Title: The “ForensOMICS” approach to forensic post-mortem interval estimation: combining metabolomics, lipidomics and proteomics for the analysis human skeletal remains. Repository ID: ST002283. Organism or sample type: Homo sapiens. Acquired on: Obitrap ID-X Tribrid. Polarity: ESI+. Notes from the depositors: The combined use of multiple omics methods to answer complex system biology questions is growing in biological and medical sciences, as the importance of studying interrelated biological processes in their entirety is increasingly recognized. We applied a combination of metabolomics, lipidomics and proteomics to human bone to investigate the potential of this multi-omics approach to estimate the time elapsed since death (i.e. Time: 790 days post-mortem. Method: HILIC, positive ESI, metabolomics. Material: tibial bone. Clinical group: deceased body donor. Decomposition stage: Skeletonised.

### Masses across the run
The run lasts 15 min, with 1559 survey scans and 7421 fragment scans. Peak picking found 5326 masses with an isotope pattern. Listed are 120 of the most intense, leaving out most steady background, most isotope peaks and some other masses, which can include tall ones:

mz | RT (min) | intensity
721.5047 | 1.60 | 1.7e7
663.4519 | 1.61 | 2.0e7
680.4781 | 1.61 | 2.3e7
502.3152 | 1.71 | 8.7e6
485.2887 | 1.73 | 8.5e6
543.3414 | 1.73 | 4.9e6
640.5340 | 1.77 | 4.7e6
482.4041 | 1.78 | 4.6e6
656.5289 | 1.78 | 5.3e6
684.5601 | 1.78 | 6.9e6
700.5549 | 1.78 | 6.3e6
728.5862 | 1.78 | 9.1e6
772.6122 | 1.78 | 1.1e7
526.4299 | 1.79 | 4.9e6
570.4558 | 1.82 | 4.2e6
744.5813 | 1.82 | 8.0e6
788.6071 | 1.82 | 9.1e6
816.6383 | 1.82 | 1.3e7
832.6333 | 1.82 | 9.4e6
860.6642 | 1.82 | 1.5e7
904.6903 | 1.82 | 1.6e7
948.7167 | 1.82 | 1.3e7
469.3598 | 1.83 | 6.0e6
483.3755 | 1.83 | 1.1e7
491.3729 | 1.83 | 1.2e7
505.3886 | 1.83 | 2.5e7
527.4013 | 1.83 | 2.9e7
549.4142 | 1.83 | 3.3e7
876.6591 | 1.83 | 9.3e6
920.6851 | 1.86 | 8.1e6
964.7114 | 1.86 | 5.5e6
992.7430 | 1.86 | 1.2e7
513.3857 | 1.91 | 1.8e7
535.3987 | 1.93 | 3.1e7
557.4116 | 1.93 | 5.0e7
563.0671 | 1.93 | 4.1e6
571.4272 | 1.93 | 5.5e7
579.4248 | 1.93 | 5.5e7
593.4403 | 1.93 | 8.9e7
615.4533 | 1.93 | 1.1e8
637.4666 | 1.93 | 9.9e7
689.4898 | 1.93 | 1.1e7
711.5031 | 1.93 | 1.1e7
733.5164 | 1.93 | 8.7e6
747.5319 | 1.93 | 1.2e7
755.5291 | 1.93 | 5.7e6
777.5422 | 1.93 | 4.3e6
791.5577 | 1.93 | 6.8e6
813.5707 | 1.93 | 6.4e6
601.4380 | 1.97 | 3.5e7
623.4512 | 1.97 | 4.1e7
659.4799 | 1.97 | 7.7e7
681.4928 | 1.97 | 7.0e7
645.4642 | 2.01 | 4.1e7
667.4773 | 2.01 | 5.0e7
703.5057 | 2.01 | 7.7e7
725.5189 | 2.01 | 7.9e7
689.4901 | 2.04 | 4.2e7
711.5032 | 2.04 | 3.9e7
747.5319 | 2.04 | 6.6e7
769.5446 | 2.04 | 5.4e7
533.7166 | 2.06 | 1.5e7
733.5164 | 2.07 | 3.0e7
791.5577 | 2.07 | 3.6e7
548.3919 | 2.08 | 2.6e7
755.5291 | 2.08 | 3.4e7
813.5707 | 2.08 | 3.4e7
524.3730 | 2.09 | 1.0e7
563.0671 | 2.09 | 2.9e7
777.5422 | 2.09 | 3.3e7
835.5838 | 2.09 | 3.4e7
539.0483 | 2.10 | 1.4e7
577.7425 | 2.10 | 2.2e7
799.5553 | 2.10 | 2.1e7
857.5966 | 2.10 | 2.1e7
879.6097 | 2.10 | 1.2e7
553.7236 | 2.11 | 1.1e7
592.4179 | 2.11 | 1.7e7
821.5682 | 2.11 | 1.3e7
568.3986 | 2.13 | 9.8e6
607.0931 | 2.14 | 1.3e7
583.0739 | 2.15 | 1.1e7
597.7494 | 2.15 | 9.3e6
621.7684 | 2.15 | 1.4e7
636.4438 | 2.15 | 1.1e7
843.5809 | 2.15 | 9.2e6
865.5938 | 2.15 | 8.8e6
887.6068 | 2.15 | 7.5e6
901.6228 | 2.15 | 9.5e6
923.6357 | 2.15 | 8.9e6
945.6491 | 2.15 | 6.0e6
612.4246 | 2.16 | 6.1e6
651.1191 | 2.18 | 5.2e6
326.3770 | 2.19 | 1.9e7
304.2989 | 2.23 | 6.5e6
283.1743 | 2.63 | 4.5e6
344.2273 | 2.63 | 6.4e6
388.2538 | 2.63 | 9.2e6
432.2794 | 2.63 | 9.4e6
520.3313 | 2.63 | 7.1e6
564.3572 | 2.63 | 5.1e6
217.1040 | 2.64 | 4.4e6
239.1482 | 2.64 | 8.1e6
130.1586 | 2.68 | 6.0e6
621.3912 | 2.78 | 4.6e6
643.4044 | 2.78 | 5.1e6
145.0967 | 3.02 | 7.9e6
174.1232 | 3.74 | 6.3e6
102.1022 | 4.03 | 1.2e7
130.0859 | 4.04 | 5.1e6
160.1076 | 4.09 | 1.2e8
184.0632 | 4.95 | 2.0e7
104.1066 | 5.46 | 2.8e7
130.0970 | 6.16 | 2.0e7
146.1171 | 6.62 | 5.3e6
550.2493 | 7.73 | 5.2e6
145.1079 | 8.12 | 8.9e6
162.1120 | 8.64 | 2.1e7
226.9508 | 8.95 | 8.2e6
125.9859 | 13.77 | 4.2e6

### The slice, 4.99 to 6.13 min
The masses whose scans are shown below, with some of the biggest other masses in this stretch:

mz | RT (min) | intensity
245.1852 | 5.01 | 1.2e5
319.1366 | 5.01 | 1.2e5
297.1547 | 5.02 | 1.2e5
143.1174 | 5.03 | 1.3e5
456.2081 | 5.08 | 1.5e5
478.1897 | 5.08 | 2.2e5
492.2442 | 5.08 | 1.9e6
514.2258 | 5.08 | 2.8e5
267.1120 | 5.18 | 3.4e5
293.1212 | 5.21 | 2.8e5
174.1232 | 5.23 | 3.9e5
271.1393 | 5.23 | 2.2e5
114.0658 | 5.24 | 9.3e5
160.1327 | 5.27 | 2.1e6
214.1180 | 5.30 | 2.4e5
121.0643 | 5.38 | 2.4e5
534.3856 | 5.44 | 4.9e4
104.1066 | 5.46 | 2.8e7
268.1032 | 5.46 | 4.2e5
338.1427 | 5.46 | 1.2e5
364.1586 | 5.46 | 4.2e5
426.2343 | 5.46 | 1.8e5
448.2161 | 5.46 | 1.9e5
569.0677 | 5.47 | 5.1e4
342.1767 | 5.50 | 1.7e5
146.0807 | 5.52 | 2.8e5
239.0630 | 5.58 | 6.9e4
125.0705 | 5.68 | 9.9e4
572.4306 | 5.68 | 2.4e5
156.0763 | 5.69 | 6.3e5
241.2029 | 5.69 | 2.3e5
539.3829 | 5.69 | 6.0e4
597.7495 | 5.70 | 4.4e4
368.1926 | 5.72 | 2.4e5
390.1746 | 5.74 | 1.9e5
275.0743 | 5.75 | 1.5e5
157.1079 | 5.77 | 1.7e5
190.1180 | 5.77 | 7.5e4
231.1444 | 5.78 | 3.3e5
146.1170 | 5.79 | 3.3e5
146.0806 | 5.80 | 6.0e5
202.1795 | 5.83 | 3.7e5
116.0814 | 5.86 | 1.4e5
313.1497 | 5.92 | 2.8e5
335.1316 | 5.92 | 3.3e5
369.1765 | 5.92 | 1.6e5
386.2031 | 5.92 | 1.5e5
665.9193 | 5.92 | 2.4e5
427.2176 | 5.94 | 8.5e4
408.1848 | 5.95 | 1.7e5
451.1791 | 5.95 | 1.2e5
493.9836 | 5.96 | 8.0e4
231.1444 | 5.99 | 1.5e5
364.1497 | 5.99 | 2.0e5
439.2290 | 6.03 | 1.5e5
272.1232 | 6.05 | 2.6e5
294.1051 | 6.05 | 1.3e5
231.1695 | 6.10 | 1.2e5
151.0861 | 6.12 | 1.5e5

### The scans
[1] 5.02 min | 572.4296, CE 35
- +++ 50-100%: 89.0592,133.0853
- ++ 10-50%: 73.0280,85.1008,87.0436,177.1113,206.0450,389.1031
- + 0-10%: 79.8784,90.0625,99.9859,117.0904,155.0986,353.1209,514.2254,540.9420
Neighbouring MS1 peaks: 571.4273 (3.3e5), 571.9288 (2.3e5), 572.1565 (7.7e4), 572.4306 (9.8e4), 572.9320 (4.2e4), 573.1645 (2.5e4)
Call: Formula: undetermined. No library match. The spectrum may be mixed.

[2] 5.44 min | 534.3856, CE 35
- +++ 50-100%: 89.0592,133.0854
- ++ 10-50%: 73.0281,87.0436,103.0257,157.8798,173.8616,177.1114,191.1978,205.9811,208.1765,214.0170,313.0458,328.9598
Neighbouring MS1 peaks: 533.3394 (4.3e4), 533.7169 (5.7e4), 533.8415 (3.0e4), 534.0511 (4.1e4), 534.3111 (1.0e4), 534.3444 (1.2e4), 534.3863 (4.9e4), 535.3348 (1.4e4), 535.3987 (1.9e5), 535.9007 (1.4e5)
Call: Formula: undetermined. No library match. The spectrum may be mixed.

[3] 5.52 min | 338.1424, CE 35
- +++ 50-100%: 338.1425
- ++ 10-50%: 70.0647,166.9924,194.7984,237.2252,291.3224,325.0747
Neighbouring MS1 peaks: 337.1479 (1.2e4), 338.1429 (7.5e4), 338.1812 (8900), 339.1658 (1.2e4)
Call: Composition C12H21N5NaO5+; not identified further. Another ion of the same compound would help confirm this.

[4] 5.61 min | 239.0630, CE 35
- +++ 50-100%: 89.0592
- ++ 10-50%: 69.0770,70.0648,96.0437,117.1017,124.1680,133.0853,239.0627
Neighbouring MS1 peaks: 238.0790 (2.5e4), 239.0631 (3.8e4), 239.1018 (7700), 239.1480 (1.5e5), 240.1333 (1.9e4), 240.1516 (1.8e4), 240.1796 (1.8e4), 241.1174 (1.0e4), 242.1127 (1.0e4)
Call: Composition C8H12N2NaO5+; not identified further. Another ion of the same compound would help confirm this. Confidence 0.97.
Peak formulas, by exact mass:
- m/z 239.0627 precursor
- m/z 96.0437 C5H6NO+ (C3H6NNaO4 lost)
- m/z 89.0592 C4H9O2+ (C4H3N2NaO3 lost)
- m/z 70.0648 C4H8N+ (C4H4NNaO5 lost)

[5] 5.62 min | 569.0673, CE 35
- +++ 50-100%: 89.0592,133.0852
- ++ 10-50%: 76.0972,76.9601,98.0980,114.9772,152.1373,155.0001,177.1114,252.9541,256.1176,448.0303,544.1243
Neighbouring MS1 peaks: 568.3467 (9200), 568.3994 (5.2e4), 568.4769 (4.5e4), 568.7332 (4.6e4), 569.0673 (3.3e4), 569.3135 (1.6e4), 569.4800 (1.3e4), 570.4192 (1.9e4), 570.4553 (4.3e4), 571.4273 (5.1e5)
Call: Formula: undetermined. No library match. The spectrum may be mixed.

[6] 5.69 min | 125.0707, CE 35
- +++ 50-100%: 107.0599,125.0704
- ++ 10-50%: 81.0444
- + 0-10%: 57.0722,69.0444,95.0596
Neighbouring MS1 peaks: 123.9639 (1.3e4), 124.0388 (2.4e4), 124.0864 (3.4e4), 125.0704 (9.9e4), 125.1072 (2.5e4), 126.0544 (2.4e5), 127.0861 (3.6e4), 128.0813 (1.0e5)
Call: Likely formula C6H8N2O ([M+H]+, ion C6H9N2O+). Confidence 0.90.
Candidates for C6H8N2O [M+H]+, with the chance of each:
- 15% 1H-1,4-diazepin-6-ylmethanol, OCC1=CNC=CN=C1
- 4% (1-ethenylimidazol-4-yl)methanol, C=Cn1cnc(CO)c1
- 3% 3-(1H-imidazol-5-yl)prop-2-en-1-ol, OCC=Cc1cnc[nH]1
- 78% none of these
Peak formulas, by exact mass:
- m/z 125.0704 precursor
- m/z 107.0599 C6H7N2+ (H2O lost)
- m/z 95.0596 C5H7N2+ (CH2O lost)
- m/z 81.0444 C4H5N2+ (C2H4O lost)
- m/z 69.0444 C3H5N2+ (C3H4O lost)

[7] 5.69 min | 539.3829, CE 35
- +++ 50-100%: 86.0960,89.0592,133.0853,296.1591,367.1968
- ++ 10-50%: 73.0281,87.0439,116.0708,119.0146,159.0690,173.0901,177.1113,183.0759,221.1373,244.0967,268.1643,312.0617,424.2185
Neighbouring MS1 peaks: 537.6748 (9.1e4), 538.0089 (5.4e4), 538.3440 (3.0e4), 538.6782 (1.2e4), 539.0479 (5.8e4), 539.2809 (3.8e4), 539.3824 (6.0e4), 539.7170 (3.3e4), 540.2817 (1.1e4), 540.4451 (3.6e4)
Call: Formula: undetermined. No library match. The spectrum may be mixed.

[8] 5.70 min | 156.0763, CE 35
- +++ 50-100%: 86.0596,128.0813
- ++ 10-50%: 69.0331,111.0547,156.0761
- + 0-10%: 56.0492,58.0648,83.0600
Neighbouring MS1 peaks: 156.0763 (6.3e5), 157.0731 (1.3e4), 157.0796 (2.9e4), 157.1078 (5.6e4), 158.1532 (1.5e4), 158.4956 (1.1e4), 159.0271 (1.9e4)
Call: Composition C6H10N3O2+; not identified further. Confidence 1.00.
Peak formulas, by exact mass:
- m/z 156.0761 precursor
- m/z 128.0813 C5H10N3O+ (CO lost)
- m/z 111.0547 C5H7N2O+ (CH3NO lost)
- m/z 86.0596 C4H8NO+ (C2H2N2O lost)
- m/z 69.0331 C4H5O+ (C2H5N3O lost)

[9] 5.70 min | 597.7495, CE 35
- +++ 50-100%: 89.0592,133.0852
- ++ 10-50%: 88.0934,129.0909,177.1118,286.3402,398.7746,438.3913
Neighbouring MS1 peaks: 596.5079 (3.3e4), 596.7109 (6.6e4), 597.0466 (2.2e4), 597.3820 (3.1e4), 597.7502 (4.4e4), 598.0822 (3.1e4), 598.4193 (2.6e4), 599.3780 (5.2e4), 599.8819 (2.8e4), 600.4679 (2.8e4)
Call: Formula: undetermined. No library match. The spectrum may be mixed.

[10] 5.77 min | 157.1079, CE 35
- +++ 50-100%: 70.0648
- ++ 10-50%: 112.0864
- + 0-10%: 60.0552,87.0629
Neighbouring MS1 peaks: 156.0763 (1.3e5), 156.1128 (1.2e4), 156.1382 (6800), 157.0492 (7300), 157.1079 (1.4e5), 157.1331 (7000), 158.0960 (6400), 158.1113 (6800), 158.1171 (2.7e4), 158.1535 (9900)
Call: Composition C6H13N4O+; not identified further. Confidence 1.00.
Peak formulas, by exact mass:
- m/z 112.0864 C5H10N3+ (CH3NO lost)
- m/z 70.0648 C4H8N+ (C2H5N3O lost)

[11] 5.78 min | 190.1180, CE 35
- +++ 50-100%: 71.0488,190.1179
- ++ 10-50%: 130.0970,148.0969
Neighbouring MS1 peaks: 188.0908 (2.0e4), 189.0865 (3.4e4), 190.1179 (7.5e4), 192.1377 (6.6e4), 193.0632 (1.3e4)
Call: Likely formula C7H15N3O3 ([M+H]+, ion C7H16N3O3+). Confidence 0.75.
Peak formulas, by exact mass:
- m/z 190.1179 precursor
- m/z 148.0969 C6H14NO3+ (CH2N2 lost)
- m/z 130.0970 C5H12N3O+ (C2H4O2 lost)
- m/z 71.0488 C4H7O+ (C3H9N3O2 lost)

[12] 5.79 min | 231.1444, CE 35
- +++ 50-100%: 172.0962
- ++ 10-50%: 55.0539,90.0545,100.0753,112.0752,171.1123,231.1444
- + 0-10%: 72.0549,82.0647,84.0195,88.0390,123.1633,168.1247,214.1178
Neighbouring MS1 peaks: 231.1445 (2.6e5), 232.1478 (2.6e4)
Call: Likely formula C9H18N4O3 ([M+H]+, ion C9H19N4O3+). Confidence 0.99.
Candidates for C9H18N4O3 [M+H]+, with the chance of each:
- 9% COC(=O)CNC(=O)CCCCN=C(N)N (in silico)
- 8% NC(N)=NCCCCC(=O)NCCC(=O)O (in silico)
- 83% none of these
Peak formulas, by exact mass:
- m/z 231.1444 precursor
- m/z 214.1178 C9H16N3O3+ (NH3 lost)
- m/z 172.0962 C8H14NO3+ (CH5N3 lost)
- m/z 171.1123 C8H15N2O2+ (CH4N2O lost)
- m/z 112.0752 C6H10NO+ (C3H9N3O2 lost)
- m/z 100.0753 C5H10NO+ (C4H9N3O2 lost)
- m/z 90.0545 C3H8NO2+ (C6H11N3O lost)
- m/z 88.0390 C3H6NO2+ (C6H13N3O lost)
- m/z 82.0647 C5H8N+ (C4H11N3O3 lost)
- m/z 55.0539 C4H7+ (C5H12N4O3 lost)

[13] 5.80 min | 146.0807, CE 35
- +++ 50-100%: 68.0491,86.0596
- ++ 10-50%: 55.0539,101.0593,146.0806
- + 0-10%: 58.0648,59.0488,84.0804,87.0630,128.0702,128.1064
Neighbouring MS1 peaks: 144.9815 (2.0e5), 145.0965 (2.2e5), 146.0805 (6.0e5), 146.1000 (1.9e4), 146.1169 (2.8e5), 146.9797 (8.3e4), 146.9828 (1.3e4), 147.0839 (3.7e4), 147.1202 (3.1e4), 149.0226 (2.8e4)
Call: Likely formula C6H11NO3 ([M+H]+, ion C6H12NO3+). Confidence 0.99.
Candidates for C6H11NO3 [M+H]+, with the chance of each:
- 43% COC(=O)C1CC(O)CN1
- 57% none of these
Peak formulas, by exact mass:
- m/z 146.0806 precursor
- m/z 101.0593 C5H9O2+ (CH3NO lost)
- m/z 86.0596 C4H8NO+ (C2H4O2 lost)
- m/z 84.0804 C5H10N+ (CH2O3 lost)
- m/z 68.0491 C4H6N+ (C2H6O3 lost)
- m/z 59.0488 C3H7O+ (C3H5NO2 lost)
- m/z 58.0648 C3H8N+ (C3H4O3 lost)
- m/z 55.0539 C4H7+ (C2H5NO3 lost)

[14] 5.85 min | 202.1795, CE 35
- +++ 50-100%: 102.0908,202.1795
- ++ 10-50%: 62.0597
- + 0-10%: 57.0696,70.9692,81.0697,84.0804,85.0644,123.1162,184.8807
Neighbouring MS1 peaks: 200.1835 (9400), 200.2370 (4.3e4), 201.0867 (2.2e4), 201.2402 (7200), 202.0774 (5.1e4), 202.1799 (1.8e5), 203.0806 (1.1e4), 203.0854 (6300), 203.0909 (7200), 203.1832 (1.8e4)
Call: Level 2: 4-Hydroxy-1-(2-hydroxyethyl)-2,2,6,6-tetramethylpiperidine | C11H23NO2 | [M+H]+ | CC1(C)CC(O)CC(C)(C)N1CCO.
Peak formulas, by exact mass:
- m/z 202.1795 precursor
- m/z 123.1162 C9H15+
- m/z 102.0908 C5H12NO+ (C6H12O lost)
- m/z 85.0644 C5H9O+ (C6H15NO lost)
- m/z 84.0804 C5H10N+ tetrahydropyridinium (piperidine type)
- m/z 81.0697 C6H9+
- m/z 62.0597 C2H8NO+ (C9H16O lost)
- m/z 57.0696 C4H9+ (C7H15NO2 lost)

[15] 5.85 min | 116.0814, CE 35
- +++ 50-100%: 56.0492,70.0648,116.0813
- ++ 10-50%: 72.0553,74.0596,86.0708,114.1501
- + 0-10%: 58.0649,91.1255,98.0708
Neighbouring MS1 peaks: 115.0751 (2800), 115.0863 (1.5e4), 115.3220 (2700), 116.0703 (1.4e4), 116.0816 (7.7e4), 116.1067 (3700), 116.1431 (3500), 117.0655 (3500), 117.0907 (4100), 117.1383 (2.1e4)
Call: Likely formula C4H9N3O ([M+H]+, ion C4H10N3O+). Confidence 0.92.
Peak formulas, by exact mass:
- m/z 116.0813 precursor
- m/z 98.0708 C4H8N3+ (H2O lost)
- m/z 86.0708 C3H8N3+ (CH2O lost)
- m/z 74.0596 C3H8NO+ (CH2N2 lost)
- m/z 58.0649 C3H8N+ (CH2N2O lost)
- m/z 56.0492 C3H6N+ (CH4N2O lost)

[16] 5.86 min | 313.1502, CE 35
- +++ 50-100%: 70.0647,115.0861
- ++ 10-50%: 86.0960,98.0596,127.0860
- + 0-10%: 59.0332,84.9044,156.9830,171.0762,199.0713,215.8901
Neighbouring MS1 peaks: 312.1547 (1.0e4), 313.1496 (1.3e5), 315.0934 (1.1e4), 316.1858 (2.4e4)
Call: Likely formula C13H20N4O5 ([M+H]+, ion C13H21N4O5+). Confidence 0.91.
Peak formulas, by exact mass:
- m/z 199.0713 C8H11N2O4+ (C5H10N2O lost)
- m/z 171.0762 C7H11N2O3+ (C6H10N2O2 lost)
- m/z 127.0860 C6H11N2O+ (C7H10N2O4 lost)
- m/z 115.0861 C5H11N2O+ (C8H10N2O4 lost)
- m/z 98.0596 C5H8NO+
- m/z 86.0960 C5H12N+
- m/z 70.0647 C4H8N+

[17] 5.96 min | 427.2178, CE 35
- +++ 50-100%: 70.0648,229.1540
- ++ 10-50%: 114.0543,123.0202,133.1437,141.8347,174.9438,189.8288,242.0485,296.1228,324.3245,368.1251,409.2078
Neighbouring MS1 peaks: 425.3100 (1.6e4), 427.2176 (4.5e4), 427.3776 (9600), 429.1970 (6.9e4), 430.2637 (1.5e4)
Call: Precursor loses H2O to 409.2078. Candidate ion formulas, none certain: C19H31N4O7+, score 0.13. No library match.

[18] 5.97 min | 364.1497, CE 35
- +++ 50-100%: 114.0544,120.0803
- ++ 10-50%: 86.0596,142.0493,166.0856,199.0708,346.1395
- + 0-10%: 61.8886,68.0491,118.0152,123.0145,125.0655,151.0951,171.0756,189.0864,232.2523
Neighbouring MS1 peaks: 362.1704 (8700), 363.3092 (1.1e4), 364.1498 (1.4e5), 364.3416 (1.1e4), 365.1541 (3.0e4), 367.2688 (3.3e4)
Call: Likely formula C17H21N3O6 ([M+H]+, ion C17H22N3O6+). Confidence 0.95.
Candidates for C17H21N3O6 [M+H]+, with the chance of each:
- 19% O=CN1CC(O)CC1C(=O)NCC(=O)NC(Cc1ccccc1)C(=O)O (in silico)
- 81% none of these
Peak formulas, by exact mass:
- m/z 199.0708 C8H11N2O4+ (C9H11NO2 lost)
- m/z 189.0864 C7H13N2O4+ (C10H9NO2 lost)
- m/z 171.0756 C7H11N2O3+ (C10H11NO3 lost)
- m/z 166.0856 C9H12NO2+ (C8H10N2O4 lost)
- m/z 151.0951 C6H15O4+
- m/z 142.0493 C6H8NO3+
- m/z 120.0803 C8H10N+
- m/z 114.0544 C5H8NO2+
- m/z 86.0596 C4H8NO+
- m/z 68.0491 C4H6N+

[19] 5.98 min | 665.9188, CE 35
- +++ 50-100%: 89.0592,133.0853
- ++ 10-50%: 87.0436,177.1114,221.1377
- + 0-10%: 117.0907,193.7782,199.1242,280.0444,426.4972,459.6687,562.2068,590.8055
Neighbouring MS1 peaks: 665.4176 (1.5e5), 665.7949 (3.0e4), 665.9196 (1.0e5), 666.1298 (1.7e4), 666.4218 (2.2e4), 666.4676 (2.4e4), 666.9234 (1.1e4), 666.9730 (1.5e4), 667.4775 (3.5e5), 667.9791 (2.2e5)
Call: Formula: undetermined. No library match. The spectrum may be mixed.

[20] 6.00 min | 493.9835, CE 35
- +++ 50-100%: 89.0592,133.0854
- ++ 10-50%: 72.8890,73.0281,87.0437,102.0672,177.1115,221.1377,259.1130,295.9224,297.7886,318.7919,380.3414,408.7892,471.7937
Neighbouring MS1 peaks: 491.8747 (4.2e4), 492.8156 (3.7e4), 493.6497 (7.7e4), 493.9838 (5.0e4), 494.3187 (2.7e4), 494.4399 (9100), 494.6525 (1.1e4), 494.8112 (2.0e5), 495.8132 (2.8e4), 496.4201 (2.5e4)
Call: Formula: undetermined. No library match. The spectrum may be mixed.

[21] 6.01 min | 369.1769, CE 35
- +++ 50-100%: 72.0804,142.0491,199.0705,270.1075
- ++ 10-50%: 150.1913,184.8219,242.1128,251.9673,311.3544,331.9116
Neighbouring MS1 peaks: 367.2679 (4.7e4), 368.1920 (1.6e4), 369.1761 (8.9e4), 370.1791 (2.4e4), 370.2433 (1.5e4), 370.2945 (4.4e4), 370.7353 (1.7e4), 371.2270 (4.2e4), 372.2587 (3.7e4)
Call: Ion formula probably C26H26P+. May be an in-source fragment. Some main peaks are unassigned, so the spectrum may be mixed.

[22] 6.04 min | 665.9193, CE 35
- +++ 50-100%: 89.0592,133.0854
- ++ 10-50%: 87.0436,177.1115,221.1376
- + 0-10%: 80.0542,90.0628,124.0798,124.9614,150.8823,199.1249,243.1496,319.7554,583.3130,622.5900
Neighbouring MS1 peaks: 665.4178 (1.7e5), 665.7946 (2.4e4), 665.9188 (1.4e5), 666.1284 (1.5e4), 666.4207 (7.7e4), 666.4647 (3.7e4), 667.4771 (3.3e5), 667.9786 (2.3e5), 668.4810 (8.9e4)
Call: Formula: undetermined. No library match. The spectrum may be mixed.

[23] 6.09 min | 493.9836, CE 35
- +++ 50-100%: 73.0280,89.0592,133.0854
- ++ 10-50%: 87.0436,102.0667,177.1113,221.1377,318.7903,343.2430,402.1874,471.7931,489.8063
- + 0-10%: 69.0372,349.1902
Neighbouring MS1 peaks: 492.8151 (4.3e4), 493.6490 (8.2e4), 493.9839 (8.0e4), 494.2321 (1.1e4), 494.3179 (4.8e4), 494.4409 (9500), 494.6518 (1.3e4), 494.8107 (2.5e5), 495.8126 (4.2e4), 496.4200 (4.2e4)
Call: Formula: undetermined. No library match. The spectrum may be mixed.

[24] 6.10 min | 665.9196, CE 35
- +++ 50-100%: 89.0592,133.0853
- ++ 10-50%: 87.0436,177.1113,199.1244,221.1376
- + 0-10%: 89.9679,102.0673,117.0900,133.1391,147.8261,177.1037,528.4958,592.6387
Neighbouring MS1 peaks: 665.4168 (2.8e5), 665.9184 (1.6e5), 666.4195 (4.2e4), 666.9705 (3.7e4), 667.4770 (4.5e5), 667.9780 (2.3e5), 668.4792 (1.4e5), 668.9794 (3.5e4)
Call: Formula: undetermined. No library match. The spectrum may be mixed.

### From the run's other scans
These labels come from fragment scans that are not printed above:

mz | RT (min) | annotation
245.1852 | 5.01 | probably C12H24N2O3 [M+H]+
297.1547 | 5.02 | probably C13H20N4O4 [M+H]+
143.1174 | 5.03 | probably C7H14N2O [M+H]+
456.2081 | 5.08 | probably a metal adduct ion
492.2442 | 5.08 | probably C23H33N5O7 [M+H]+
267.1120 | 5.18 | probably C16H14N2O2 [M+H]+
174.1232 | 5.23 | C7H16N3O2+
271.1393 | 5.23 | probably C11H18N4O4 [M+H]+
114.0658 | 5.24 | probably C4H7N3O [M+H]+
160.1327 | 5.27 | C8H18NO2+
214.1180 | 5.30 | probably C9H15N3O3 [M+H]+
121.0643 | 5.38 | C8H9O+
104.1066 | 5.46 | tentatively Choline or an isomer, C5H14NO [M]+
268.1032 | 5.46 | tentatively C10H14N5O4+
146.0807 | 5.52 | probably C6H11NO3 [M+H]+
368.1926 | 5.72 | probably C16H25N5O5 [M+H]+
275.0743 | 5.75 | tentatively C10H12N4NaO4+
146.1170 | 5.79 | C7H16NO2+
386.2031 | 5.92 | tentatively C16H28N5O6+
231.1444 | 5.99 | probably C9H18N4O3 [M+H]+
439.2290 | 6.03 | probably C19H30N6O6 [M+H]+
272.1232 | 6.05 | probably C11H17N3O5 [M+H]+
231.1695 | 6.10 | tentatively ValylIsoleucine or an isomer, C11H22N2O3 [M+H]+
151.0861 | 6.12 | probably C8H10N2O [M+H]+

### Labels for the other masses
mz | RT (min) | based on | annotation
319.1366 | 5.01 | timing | probably [M+Na]+ of the molecule that gives 297.1547 (C13H20N4O4)
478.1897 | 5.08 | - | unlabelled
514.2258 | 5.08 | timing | probably [M+Na]+ of the molecule that gives 492.2442 (C23H33N5O7)
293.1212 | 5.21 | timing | probably [M+Na]+ of the molecule that gives 271.1393 (C11H18N4O4)
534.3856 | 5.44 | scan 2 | unlabelled
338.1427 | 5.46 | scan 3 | probably C12H21N5NaO5+
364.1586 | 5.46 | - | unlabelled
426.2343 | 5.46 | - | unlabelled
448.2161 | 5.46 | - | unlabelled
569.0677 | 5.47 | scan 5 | unlabelled
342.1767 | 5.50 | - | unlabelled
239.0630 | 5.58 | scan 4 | probably C8H12N2NaO5+
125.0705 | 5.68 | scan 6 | probably C6H8N2O [M+H]+
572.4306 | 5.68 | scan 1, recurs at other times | unlabelled (perhaps background, or a peak's tail)
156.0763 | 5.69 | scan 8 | C6H10N3O2+
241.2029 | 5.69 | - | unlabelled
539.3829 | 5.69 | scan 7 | unlabelled
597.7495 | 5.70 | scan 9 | unlabelled
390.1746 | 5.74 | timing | probably [M+Na]+ of the molecule that gives 368.1926 (C16H25N5O5)
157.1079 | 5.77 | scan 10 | C6H13N4O+
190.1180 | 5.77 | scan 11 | probably C7H15N3O3 [M+H]+
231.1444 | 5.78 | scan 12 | probably C9H18N4O3 [M+H]+
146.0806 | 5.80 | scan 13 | probably C6H11NO3 [M+H]+
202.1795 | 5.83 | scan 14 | putatively 4-Hydroxy-1-(2-hydroxyethyl)-2,2,6,6-tetramethylpiperidine, C11H23NO2 [M+H]+, usually a lab contaminant
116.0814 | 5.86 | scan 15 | probably C4H9N3O [M+H]+
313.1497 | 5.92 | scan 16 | probably C13H20N4O5 [M+H]+
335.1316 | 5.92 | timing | probably [M+Na]+ of the molecule that gives 313.1497 (C13H20N4O5)
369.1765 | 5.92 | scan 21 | tentatively C26H26P+ (the spectrum may be mixed)
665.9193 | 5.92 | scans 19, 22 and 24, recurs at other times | unlabelled (perhaps background, or a peak's tail)
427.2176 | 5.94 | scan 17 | unlabelled
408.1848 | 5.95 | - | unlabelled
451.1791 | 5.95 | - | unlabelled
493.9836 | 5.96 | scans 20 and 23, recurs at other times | unlabelled (perhaps background, or a peak's tail)
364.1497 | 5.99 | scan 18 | probably C17H21N3O6 [M+H]+
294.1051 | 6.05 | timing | probably [M+Na]+ of the molecule that gives 272.1232 (C11H17N3O5)

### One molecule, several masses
- At 5.02 min, 2 masses probably come from one molecule, C13H20N4O4: 297.1547 [M+H]+ and 319.1366 [M+Na]+.
- At 5.08 min, 2 masses probably come from one molecule, C23H33N5O7: 492.2442 [M+H]+ and 514.2258 [M+Na]+.
- At 5.23 min, 2 masses probably come from one molecule, C11H18N4O4: 271.1393 [M+H]+ and 293.1212 [M+Na]+.
- At 5.72 min, 2 masses probably come from one molecule, C16H25N5O5: 368.1926 [M+H]+ and 390.1746 [M+Na]+.
- At 5.92 min, 2 masses probably come from one molecule, C13H20N4O5: 313.1497 [M+H]+ and 335.1316 [M+Na]+.
- At 6.05 min, 2 masses probably come from one molecule, C11H17N3O5: 272.1232 [M+H]+ and 294.1051 [M+Na]+.